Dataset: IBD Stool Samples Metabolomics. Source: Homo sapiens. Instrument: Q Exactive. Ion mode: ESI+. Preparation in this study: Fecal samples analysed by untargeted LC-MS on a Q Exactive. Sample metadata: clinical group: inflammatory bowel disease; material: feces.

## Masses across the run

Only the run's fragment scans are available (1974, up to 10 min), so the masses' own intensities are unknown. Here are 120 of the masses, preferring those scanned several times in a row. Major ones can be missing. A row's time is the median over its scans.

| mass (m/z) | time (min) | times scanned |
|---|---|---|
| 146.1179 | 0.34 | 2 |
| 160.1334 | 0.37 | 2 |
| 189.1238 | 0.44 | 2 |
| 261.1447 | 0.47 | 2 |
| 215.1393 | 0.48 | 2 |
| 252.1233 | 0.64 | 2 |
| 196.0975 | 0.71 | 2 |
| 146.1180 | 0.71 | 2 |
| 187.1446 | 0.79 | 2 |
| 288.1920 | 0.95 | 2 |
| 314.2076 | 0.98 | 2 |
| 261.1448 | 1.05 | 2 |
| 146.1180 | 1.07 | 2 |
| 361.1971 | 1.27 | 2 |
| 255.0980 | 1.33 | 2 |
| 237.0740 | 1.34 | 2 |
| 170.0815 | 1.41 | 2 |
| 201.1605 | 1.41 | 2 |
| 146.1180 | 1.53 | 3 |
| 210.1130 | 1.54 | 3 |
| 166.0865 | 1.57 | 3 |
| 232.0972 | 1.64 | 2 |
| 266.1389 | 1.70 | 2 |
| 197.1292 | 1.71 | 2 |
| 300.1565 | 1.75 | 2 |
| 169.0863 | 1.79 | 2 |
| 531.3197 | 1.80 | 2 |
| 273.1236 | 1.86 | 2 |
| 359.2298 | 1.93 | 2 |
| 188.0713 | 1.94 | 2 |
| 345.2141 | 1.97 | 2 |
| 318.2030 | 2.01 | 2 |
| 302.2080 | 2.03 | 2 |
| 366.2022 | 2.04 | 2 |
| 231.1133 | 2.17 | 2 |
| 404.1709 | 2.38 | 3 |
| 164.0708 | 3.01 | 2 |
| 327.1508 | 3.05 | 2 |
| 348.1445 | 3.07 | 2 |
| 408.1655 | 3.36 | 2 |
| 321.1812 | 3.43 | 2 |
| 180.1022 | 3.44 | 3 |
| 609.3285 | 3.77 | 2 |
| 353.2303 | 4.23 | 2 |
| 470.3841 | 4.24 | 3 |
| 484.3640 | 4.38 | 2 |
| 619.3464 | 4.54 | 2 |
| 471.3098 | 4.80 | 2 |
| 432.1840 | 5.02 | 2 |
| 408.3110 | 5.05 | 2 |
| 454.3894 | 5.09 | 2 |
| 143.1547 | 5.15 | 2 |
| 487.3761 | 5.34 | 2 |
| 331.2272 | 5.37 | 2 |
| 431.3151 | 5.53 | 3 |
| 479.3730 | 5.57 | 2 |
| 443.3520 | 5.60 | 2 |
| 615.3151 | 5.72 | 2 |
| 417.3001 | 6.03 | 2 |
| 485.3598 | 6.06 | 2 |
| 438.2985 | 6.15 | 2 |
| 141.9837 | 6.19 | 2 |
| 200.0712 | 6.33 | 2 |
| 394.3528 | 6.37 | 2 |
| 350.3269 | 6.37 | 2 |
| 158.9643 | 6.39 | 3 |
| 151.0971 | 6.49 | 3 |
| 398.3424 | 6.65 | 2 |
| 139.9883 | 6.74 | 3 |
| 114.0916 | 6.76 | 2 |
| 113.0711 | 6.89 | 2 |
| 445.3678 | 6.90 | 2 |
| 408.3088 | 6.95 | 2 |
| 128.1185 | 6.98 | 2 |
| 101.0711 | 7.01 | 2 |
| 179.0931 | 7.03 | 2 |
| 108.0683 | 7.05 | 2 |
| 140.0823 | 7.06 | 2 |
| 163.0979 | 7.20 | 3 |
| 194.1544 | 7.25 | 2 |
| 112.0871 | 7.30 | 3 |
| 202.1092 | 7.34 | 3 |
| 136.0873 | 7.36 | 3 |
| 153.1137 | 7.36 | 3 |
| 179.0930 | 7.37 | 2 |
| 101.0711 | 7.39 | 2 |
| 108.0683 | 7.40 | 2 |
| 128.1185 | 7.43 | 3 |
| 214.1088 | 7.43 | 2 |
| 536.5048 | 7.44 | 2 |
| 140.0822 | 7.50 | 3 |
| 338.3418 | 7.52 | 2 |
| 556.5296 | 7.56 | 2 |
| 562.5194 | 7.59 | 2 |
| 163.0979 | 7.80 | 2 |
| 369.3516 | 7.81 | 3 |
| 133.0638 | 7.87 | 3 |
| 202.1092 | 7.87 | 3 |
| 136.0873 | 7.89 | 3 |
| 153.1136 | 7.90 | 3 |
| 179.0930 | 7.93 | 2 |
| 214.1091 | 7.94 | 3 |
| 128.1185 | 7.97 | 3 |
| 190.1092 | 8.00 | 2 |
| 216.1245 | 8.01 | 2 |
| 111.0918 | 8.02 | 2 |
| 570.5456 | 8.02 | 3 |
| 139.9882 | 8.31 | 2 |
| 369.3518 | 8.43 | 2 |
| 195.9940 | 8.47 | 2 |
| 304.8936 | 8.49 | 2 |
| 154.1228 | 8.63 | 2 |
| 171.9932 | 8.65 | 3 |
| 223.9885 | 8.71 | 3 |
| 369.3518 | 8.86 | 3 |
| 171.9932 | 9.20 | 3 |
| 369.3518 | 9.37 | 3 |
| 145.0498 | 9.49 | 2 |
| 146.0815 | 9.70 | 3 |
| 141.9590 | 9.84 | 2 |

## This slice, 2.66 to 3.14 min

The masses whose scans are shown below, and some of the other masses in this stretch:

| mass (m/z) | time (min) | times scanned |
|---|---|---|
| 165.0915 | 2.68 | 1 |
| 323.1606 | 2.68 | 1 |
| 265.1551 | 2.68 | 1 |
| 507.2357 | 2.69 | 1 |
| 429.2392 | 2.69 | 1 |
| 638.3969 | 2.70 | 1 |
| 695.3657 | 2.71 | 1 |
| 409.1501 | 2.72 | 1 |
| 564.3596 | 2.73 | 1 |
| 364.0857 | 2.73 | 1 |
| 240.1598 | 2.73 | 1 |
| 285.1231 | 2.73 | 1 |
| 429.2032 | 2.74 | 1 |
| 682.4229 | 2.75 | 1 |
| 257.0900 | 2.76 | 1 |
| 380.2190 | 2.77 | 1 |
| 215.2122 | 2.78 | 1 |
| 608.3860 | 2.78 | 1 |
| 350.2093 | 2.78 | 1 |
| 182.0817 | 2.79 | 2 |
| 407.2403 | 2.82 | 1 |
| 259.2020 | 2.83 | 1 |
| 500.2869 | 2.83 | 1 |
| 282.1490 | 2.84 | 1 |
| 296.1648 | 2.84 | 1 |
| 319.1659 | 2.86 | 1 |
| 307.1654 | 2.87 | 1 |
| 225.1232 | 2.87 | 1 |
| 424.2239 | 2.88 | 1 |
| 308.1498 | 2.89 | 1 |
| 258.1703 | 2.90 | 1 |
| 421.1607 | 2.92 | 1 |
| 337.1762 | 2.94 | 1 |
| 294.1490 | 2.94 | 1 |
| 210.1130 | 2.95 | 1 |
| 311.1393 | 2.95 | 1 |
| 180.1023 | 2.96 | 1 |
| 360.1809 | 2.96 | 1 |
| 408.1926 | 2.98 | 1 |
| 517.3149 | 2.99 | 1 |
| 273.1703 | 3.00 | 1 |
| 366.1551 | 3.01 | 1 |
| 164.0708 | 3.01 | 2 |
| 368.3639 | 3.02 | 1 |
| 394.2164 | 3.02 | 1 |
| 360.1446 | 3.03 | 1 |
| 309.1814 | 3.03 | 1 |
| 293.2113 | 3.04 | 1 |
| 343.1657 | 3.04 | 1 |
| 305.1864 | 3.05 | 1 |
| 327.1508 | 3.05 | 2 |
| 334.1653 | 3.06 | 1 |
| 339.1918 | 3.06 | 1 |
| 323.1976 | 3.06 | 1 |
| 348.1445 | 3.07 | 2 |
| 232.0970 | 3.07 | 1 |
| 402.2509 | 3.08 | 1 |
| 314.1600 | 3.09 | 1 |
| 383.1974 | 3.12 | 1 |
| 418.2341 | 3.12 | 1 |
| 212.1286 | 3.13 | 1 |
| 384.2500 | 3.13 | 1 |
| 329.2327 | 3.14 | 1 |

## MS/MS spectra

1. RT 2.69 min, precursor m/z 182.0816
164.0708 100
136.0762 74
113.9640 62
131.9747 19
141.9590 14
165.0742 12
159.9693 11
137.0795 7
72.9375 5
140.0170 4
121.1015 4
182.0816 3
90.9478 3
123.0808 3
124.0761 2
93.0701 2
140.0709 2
Ion C9H12NO3+, likely [M+H]+ of C9H11NO3; structure open. (p = 0.90).
Peak formulas, by exact mass: 136.0762: C8H10NO+; 164.0708: C9H10NO2+; 182.0816: precursor

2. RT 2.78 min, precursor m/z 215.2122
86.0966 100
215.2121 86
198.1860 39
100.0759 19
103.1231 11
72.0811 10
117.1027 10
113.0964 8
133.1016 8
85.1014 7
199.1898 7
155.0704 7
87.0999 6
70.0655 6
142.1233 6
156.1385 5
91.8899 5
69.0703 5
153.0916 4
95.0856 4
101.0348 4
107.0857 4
Ion C12H27N2O+, likely [M+H]+ of C12H26N2O; structure open. (p = 0.93). Class: Carboximidic acids and derivatives.
Peak formulas, by exact mass: 69.0703: C5H9+; 70.0655: C4H8N+; 72.0811: C4H10N+; 85.1014: C6H13+; 86.0966: C5H12N+; 95.0856: C7H11+; 100.0759: C5H10NO+; 103.1231: C5H15N2+; 113.0964: C7H13O+; 117.1027: C5H13N2O+; 142.1233: C8H16NO+; 156.1385: C9H18NO+; 198.1860: C12H24NO+; 215.2121: precursor

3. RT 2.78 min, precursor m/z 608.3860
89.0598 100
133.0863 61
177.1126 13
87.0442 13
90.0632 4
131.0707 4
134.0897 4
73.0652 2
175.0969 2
[M+NH4]+ of C26H54O14. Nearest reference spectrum HO-PEG13-OH, OCCOCCOCCOCCOCCOCCOCCOCCOCCOCCOCCOCCOCCO; the fit is partial, so an isomer is as likely.
Peak formulas, by exact mass: 73.0652: C4H9O+; 87.0442: C4H7O2+; 89.0598: C4H9O2+; 133.0863: C6H13O3+; 177.1126: C8H17O4+

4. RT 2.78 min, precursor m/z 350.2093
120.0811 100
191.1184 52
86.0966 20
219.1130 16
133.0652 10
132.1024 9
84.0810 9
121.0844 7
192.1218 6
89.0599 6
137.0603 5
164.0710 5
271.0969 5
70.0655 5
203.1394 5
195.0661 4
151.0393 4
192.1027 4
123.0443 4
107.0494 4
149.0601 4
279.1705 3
Tentatively Ala-Phe-Ile, CCC(C)C(NC(=O)C(Cc1ccccc1)NC(=O)C(C)N)C(=O)O or a related isomer (C18H27N3O4, [M+H]+). (p = 0.50).
Peak formulas, by exact mass: 70.0655: C4H8N+; 84.0810: C5H10N+; 86.0966: C5H12N+; 120.0811: C8H10N+; 123.0443: C7H7O2+; 132.1024: C6H14NO2+; 133.0652: C9H9O+; 137.0603: C8H9O2+; 151.0393: C8H7O3+; 164.0710: C9H10NO2+; 191.1184: C11H15N2O+; 192.1027: C11H14NO2+; 195.0661: C10H11O4+; 203.1394: C9H19N2O3+; 219.1130: C12H15N2O2+

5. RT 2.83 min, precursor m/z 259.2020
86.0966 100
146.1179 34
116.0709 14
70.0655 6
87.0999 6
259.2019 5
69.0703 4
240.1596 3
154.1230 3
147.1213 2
Ion C13H27N2O3+, likely [M+H]+ of C13H26N2O3; structure open. (p = 0.99). Class: Carboxylic acids and derivatives.
Candidates for C13H26N2O3 [M+H]+, with the chance of each: Leu-leu-ome, COC(=O)C(CC(C)C)NC(=O)C(N)CC(C)C: 0.13; none of these: 0.87
Peak formulas, by exact mass: 69.0703: C5H9+; 70.0655: C4H8N+; 86.0966: C5H12N+; 116.0709: C5H10NO2+; 146.1179: C7H16NO2+; 259.2019: precursor

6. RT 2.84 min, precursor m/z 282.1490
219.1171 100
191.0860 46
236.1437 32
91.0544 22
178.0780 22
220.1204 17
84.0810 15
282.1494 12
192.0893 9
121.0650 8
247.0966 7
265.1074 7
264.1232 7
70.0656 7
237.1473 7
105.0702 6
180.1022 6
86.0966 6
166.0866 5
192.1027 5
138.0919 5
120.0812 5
Composition C18H20NO2+; not identified further. (p = 0.99).
Peak formulas, by exact mass: 70.0656: C4H8N+; 84.0810: C5H10N+; 86.0966: C5H12N+; 91.0544: C7H7+; 105.0702: C8H9+; 120.0812: C8H10N+; 121.0650: C8H9O+; 138.0919: C8H12NO+; 166.0866: C9H12NO2+; 178.0780: C14H10+•; 180.1022: C10H14NO2+; 191.0860: C15H11+; 192.1027: C11H14NO2+; 219.1171: C17H15+; 236.1437: C17H18N+; 282.1494: precursor

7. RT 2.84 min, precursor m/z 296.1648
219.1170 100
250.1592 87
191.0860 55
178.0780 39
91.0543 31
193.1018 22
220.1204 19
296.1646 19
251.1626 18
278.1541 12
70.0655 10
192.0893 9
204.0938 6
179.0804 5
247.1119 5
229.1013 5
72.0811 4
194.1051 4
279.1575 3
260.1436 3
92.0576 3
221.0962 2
Ion C19H22NO2+, likely [M+H]+ of C19H21NO2; structure open. (p = 0.99).
Candidates for C19H21NO2 [M+H]+, with the chance of each: CNCCCC1(C(=O)O)c2ccccc2Cc2ccccc21 (in silico): 0.08; CNCCCC12OC(c3ccccc31)C(O)c1ccccc12: 0.06; none of these: 0.86
Peak formulas, by exact mass: 70.0655: C4H8N+; 72.0811: C4H10N+; 91.0543: C7H7+; 178.0780: C14H10+•; 191.0860: C15H11+; 193.1018: C15H13+; 219.1170: C17H15+; 229.1013: C18H13+; 247.1119: C18H15O+; 250.1592: C18H20N+; 278.1541: C19H20NO+; 296.1646: precursor

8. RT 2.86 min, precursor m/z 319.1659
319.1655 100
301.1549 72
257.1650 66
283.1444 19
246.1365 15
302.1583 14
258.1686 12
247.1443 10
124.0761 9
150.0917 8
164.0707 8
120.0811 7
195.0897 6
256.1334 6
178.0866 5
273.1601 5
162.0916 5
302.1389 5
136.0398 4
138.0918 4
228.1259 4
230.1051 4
Ion C17H23N2O4+, likely [M+H]+ of C17H22N2O4; structure open. (p = 0.90).
Peak formulas, by exact mass: 120.0811: C8H10N+; 124.0761: C7H10NO+; 136.0398: C7H6NO2+; 138.0918: C8H12NO+; 150.0917: C9H12NO+; 162.0916: C10H12NO+; 164.0707: C9H10NO2+; 178.0866: C10H12NO2+; 246.1365: C14H18N2O2+•; 247.1443: C14H19N2O2+; 256.1334: C16H18NO2+; 257.1650: C16H21N2O+; 273.1601: C16H21N2O2+; 283.1444: C17H19N2O2+; 301.1549: C17H21N2O3+; 302.1389: C17H20NO4+; 319.1655: precursor

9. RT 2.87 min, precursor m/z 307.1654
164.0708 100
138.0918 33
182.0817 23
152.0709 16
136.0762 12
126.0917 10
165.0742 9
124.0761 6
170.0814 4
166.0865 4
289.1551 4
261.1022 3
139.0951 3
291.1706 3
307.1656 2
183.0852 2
Composition C16H23N2O4+; not identified further. (p = 0.99).
Peak formulas, by exact mass: 124.0761: C7H10NO+; 126.0917: C7H12NO+; 136.0762: C8H10NO+; 138.0918: C8H12NO+; 152.0709: C8H10NO2+; 164.0708: C9H10NO2+; 166.0865: C9H12NO2+; 170.0814: C8H12NO3+; 182.0817: C9H12NO3+; 307.1656: precursor

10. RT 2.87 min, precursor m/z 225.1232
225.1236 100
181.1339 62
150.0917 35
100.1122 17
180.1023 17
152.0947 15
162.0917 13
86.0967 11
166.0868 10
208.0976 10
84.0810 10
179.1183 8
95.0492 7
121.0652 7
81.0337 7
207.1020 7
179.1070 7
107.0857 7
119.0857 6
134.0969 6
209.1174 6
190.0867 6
Ion C11H17N2O3+, likely [M+H]+ of C11H16N2O3; structure open. (p = 0.85).
Peak formulas, by exact mass: 81.0337: C5H5O+; 84.0810: C5H10N+; 86.0967: C5H12N+; 95.0492: C6H7O+; 100.1122: C6H14N+; 107.0857: C8H11+; 119.0857: C9H11+; 121.0652: C8H9O+; 134.0969: C9H12N+; 150.0917: C9H12NO+; 152.0947: C8H12N2O+•; 162.0917: C10H12NO+; 166.0868: C9H12NO2+; 179.1183: C10H15N2O+; 180.1023: C10H14NO2+; 181.1339: C10H17N2O+; 190.0867: C11H12NO2+; 208.0976: C11H14NO3+; 225.1236: precursor

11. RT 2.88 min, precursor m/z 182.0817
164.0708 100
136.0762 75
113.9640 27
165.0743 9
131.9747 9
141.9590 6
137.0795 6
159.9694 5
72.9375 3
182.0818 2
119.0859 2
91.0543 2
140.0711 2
Ion C9H12NO3+, likely [M+H]+ of C9H11NO3; structure open. (p = 0.90).
Peak formulas, by exact mass: 136.0762: C8H10NO+; 164.0708: C9H10NO2+; 182.0818: precursor

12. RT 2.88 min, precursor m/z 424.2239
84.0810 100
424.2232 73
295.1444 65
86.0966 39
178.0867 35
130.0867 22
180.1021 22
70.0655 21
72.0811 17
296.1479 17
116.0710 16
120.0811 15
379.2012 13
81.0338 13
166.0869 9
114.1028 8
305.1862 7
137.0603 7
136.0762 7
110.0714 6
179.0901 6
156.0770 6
Ion formula probably C24H30N3O4+. Another ion of the same compound would help confirm this. (p = 0.51).
Peak formulas, by exact mass: 70.0655: C4H8N+; 72.0811: C4H10N+; 81.0338: C5H5O+; 84.0810: C5H10N+; 86.0966: C5H12N+; 110.0714: C5H8N3+; 114.1028: C5H12N3+; 116.0710: C5H10NO2+; 120.0811: C8H10N+; 130.0867: C6H12NO2+; 136.0762: C8H10NO+; 137.0603: C8H9O2+; 156.0770: C6H10N3O2+; 166.0869: C9H12NO2+; 178.0867: C10H12NO2+; 180.1021: C10H14NO2+; 295.1444: C18H19N2O2+; 305.1862: C17H25N2O3+; 379.2012: C23H27N2O3+; 424.2232: precursor

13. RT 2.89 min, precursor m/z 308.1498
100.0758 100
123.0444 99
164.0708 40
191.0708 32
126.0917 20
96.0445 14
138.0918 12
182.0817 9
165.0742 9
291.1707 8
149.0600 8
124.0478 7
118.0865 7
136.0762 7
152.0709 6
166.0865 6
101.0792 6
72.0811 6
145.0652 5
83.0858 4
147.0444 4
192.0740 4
Composition C16H22NO5+; not identified further. (p = 0.93).
Peak formulas, by exact mass: 72.0811: C4H10N+; 83.0858: C6H11+; 96.0445: C5H6NO+; 100.0758: C5H10NO+; 118.0865: C5H12NO2+; 123.0444: C7H7O2+; 126.0917: C7H12NO+; 136.0762: C8H10NO+; 138.0918: C8H12NO+; 145.0652: C10H9O+; 147.0444: C9H7O2+; 149.0600: C9H9O2+; 152.0709: C8H10NO2+; 164.0708: C9H10NO2+; 166.0865: C9H12NO2+; 182.0817: C9H12NO3+; 191.0708: C11H11O3+

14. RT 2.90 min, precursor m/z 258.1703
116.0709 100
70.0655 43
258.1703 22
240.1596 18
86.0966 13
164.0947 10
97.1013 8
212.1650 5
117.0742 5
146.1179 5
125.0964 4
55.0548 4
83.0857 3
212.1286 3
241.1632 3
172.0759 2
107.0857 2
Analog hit: 3-hydroxylauroyl proline | CCCCCCCCCC(O)CC(=O)N1CCCC1C(=O)O | [M+H]+ | delta -56.0626 | -C4H8. Formula C13H23NO4, [M+H]+. Reads as C4H8 fewer (shorter chain). The scaffold is a hypothesis.
Peak formulas, by exact mass: 55.0548: C4H7+; 70.0655: C4H8N+; 83.0857: C6H11+; 97.1013: C7H13+; 107.0857: C8H11+; 116.0709: C5H10NO2+; 125.0964: C8H13O+; 212.1650: C12H22NO2+; 240.1596: C13H22NO3+; 258.1703: precursor

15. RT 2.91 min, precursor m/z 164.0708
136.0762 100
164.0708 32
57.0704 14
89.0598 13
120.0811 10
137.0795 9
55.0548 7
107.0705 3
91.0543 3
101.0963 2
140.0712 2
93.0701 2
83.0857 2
Composition C9H10NO2+; not identified further. (p = 0.95).
Peak formulas, by exact mass: 55.0548: C4H7+; 120.0811: C8H10N+; 136.0762: C8H10NO+; 164.0708: precursor

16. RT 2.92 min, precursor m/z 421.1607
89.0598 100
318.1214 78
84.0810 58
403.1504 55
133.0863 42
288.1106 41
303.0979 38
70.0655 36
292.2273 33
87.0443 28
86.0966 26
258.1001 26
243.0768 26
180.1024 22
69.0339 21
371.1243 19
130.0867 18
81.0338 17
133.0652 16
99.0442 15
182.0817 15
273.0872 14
Formula only (level 4): C20H24N2O8, [M+H]+.
Peak formulas, by exact mass: 69.0339: C4H5O+; 70.0655: C4H8N+; 81.0338: C5H5O+; 84.0810: C5H10N+; 86.0966: C5H12N+; 87.0443: C4H7O2+; 89.0598: C4H9O2+; 99.0442: C5H7O2+; 130.0867: C6H12NO2+; 133.0652: C9H9O+; 133.0863: C6H13O3+; 180.1024: C10H14NO2+; 182.0817: C9H12NO3+; 243.0768: C13H11N2O3+; 258.1001: C14H14N2O3+•; 273.0872: C14H13N2O4+; 288.1106: C15H16N2O4+•; 303.0979: C15H15N2O5+; 318.1214: C16H18N2O5+•; 371.1243: C19H19N2O6+; 403.1504: C20H23N2O7+

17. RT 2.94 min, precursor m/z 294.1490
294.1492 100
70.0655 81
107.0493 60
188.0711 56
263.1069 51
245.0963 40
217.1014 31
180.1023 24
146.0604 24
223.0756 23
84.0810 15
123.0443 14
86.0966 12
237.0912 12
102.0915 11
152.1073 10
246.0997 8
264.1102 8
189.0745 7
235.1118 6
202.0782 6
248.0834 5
Ion formula probably C19H20NO2+. (p = 0.89).
Peak formulas, by exact mass: 70.0655: C4H8N+; 84.0810: C5H10N+; 86.0966: C5H12N+; 102.0915: C5H12NO+; 107.0493: C7H7O+; 123.0443: C7H7O2+; 146.0604: C9H8NO+; 152.1073: C9H14NO+; 180.1023: C10H14NO2+; 188.0711: C11H10NO2+; 217.1014: C17H13+; 223.0756: C15H11O2+; 235.1118: C17H15O+; 237.0912: C16H13O2+; 245.0963: C18H13O+; 263.1069: C18H15O2+; 294.1492: precursor

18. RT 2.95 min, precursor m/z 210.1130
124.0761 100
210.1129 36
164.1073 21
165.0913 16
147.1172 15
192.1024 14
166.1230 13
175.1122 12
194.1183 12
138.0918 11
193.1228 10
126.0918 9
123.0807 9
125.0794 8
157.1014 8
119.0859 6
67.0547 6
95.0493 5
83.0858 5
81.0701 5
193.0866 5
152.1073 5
Composition C11H16NO3+; not identified further. (p = 0.99).
Peak formulas, by exact mass: 67.0547: C5H7+; 81.0701: C6H9+; 83.0858: C6H11+; 95.0493: C6H7O+; 119.0859: C9H11+; 123.0807: C8H11O+; 124.0761: C7H10NO+; 126.0918: C7H12NO+; 138.0918: C8H12NO+; 152.1073: C9H14NO+; 164.1073: C10H14NO+; 165.0913: C10H13O2+; 166.1230: C10H16NO+; 192.1024: C11H14NO2+; 193.0866: C11H13O3+; 210.1129: precursor

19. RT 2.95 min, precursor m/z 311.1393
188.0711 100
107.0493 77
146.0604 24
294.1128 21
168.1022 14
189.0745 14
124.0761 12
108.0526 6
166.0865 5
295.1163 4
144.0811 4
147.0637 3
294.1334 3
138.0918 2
[M+H]+ of C18H18N2O3; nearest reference O=C(O)C(Cc1c[nH]c2ccccc12)NCc1ccccc1O, or a close isomer.
Peak formulas, by exact mass: 107.0493: C7H7O+; 144.0811: C10H10N+; 146.0604: C9H8NO+; 188.0711: C11H10NO2+; 294.1128: C18H16NO3+

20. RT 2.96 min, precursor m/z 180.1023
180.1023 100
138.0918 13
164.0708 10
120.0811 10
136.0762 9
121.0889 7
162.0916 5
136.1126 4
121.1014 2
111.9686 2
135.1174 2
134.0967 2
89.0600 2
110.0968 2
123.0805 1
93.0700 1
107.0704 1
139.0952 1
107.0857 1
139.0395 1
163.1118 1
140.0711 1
Composition C10H14NO2+; not identified further. (p = 1.00).
Peak formulas, by exact mass: 93.0700: C7H9+; 107.0857: C8H11+; 110.0968: C7H12N+; 120.0811: C8H10N+; 121.0889: C8H11N+•; 121.1014: C9H13+; 123.0805: C8H11O+; 134.0967: C9H12N+; 136.0762: C8H10NO+; 136.1126: C9H14N+; 138.0918: C8H12NO+; 140.0711: C7H10NO2+; 162.0916: C10H12NO+; 164.0708: C9H10NO2+; 180.1023: precursor

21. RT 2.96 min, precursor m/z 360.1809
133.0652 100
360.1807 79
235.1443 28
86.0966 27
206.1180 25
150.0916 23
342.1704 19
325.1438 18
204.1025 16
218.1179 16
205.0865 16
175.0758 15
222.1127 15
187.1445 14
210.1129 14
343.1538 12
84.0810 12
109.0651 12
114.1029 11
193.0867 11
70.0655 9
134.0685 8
Ion formula probably C20H26NO5+. (p = 0.70).
Peak formulas, by exact mass: 70.0655: C4H8N+; 84.0810: C5H10N+; 86.0966: C5H12N+; 109.0651: C7H9O+; 133.0652: C9H9O+; 150.0916: C9H12NO+; 175.0758: C11H11O2+; 193.0867: C11H13O3+; 204.1025: C12H14NO2+; 205.0865: C12H13O3+; 206.1180: C12H16NO2+; 210.1129: C11H16NO3+; 218.1179: C13H16NO2+; 222.1127: C12H16NO3+; 325.1438: C20H21O4+; 342.1704: C20H24NO4+; 343.1538: C20H23O5+; 360.1807: precursor

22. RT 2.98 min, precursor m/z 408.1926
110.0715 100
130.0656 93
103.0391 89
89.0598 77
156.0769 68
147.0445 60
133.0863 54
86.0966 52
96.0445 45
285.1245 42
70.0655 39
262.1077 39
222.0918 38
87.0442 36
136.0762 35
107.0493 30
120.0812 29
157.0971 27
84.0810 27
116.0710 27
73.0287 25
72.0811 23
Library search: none. No confident formula. By mass alone: 157.0971 C7H13N2O2+, 156.0769 C6H10N3O2+, 136.0762 C8H10NO+, 133.0863 C6H13O3+, 130.0656 C9H8N+, 120.0812 C8H10N+, 116.0710 C5H10NO2+, 110.0715 C5H8N3+, 107.0493 C7H7O+, 103.0391 C4H7O3+, 96.0445 C5H6NO+, 89.0598 C4H9O2+, 87.0442 C4H7O2+, 86.0966 C5H12N+, 84.0810 C5H10N+, 73.0287 C3H5O2+, 72.0811 C4H10N+, 70.0655 C4H8N+. Possible markers: 136.0762 (tyrosine immonium), 133.0863 (polyethylene glycol unit), 130.0656 (indole methylene).

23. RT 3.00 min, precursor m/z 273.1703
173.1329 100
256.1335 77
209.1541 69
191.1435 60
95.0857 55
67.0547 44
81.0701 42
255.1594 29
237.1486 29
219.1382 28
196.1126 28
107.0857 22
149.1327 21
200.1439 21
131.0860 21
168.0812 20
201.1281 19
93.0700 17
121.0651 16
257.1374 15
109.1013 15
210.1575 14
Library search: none. No confident formula. Precursor loses H2O to 255.1594, 2 H2O to 237.1486, 3 H2O to 219.1382, CH2O2 + H2O to 209.1541. By mass alone: 149.1327 C11H17+, 109.1013 C8H13+, 107.0857 C8H11+, 95.0857 C7H11+, 93.0700 C7H9+, 81.0701 C6H9+, 67.0547 C5H7+.

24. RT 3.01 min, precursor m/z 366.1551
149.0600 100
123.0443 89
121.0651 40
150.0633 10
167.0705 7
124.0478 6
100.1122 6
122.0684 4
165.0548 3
Ion C18H24NO7+, likely [M+NH4]+ of C18H20O7; structure open. (p = 0.93).
Peak formulas, by exact mass: 121.0651: C8H9O+; 123.0443: C7H7O2+; 149.0600: C9H9O2+; 167.0705: C9H11O3+

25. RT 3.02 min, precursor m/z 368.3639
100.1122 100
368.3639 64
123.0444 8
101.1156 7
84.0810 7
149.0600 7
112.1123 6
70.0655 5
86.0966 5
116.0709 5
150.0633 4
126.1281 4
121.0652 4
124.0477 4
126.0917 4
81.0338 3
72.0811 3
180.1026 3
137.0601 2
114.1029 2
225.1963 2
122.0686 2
Ion formula probably C22H46N3O+. (p = 0.75).
Candidates for C22H45N3O [M+H]+, with the chance of each: C=CCCCCCCCC(=O)N(CCCCN(C)C)CCCCN(C)C (in silico): 0.20; none of these: 0.80
Peak formulas, by exact mass: 70.0655: C4H8N+; 84.0810: C5H10N+; 86.0966: C5H12N+; 100.1122: C6H14N+; 112.1123: C7H14N+; 126.1281: C8H16N+; 368.3639: precursor

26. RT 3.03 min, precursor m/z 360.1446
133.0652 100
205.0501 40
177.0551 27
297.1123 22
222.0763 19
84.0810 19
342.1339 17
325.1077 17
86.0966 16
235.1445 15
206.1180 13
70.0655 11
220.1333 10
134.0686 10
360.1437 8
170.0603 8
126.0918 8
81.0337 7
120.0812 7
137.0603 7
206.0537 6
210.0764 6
Composition C19H22NO6+; not identified further. (p = 0.92).
Peak formulas, by exact mass: 81.0337: C5H5O+; 133.0652: C9H9O+; 137.0603: C8H9O2+; 170.0603: C11H8NO+; 177.0551: C10H9O3+; 205.0501: C11H9O4+; 206.1180: C12H16NO2+; 210.0764: C10H12NO4+; 220.1333: C13H18NO2+; 222.0763: C11H12NO4+; 297.1123: C18H17O4+; 325.1077: C19H17O5+; 342.1339: C19H20NO5+; 360.1437: precursor

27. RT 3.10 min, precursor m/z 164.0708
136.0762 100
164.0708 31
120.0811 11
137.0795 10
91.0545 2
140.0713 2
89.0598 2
Composition C9H10NO2+; not identified further. (p = 0.95).
Peak formulas, by exact mass: 120.0811: C8H10N+; 136.0762: C8H10NO+; 164.0708: precursor

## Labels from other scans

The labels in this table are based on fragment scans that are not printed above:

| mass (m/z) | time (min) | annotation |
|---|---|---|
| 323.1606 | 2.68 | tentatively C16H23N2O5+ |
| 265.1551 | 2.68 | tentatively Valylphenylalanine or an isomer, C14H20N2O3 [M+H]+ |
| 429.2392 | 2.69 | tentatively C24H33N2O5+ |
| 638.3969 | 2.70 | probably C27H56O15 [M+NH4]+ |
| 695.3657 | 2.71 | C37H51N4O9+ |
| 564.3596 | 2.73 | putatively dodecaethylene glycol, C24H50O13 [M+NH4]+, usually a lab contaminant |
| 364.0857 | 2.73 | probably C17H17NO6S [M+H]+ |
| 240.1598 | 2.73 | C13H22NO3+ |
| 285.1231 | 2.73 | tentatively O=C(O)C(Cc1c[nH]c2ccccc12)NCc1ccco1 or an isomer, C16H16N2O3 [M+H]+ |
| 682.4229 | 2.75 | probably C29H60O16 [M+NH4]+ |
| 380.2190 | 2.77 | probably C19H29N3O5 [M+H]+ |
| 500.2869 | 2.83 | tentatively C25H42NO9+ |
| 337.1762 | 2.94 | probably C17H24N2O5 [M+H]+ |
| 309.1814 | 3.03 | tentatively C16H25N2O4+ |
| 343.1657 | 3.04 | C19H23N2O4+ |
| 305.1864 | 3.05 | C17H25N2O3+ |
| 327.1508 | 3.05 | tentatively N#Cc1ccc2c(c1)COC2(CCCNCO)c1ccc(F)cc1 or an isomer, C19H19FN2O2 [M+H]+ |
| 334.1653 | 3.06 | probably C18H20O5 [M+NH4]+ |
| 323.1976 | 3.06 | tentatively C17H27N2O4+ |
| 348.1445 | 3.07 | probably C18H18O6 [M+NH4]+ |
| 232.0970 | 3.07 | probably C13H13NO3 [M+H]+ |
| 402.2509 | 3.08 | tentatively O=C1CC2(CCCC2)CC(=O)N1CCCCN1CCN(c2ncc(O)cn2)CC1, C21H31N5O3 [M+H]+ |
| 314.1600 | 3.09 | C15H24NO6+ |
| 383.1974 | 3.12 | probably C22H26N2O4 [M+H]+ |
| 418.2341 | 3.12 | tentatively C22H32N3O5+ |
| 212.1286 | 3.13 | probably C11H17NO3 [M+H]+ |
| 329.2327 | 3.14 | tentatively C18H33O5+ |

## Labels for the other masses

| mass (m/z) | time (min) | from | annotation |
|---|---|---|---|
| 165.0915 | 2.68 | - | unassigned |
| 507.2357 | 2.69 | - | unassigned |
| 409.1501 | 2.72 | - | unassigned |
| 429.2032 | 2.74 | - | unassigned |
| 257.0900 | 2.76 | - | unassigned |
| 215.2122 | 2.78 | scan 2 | probably C12H26N2O [M+H]+ |
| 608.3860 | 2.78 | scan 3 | tentatively HO-PEG13-OH or an isomer, C26H54O14 [M+NH4]+, usually a lab contaminant |
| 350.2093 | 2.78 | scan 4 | tentatively Ala-Phe-Ile or an isomer, C18H27N3O4 [M+H]+ |
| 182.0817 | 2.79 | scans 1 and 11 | probably C9H11NO3 [M+H]+ |
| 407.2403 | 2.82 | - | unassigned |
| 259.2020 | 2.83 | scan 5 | probably C13H26N2O3 [M+H]+ |
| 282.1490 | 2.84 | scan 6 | C18H20NO2+ |
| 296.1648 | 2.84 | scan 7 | probably C19H21NO2 [M+H]+ |
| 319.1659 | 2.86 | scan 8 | probably C17H22N2O4 [M+H]+ |
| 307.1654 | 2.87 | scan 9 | C16H23N2O4+ |
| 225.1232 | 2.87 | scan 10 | probably C11H16N2O3 [M+H]+ |
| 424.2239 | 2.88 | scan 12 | tentatively C24H30N3O4+ |
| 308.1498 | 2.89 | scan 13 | C16H22NO5+ |
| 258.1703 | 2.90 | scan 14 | probably C13H23NO4 [M+H]+ |
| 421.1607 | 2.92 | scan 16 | probably C20H24N2O8 [M+H]+ |
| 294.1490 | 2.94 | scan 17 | tentatively C19H20NO2+ |
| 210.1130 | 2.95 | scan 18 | C11H16NO3+ |
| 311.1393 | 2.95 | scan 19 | tentatively O=C(O)C(Cc1c[nH]c2ccccc12)NCc1ccccc1O or an isomer, C18H18N2O3 [M+H]+ |
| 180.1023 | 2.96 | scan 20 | C10H14NO2+ |
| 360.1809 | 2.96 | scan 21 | tentatively C20H26NO5+ |
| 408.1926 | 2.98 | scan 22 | unassigned |
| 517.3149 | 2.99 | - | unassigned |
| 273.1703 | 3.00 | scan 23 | unassigned |
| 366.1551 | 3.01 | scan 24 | probably C18H20O7 [M+NH4]+ |
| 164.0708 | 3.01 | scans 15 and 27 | C9H10NO2+ |
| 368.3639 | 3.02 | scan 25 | tentatively C22H46N3O+ |
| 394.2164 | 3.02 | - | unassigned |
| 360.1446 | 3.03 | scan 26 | C19H22NO6+ |
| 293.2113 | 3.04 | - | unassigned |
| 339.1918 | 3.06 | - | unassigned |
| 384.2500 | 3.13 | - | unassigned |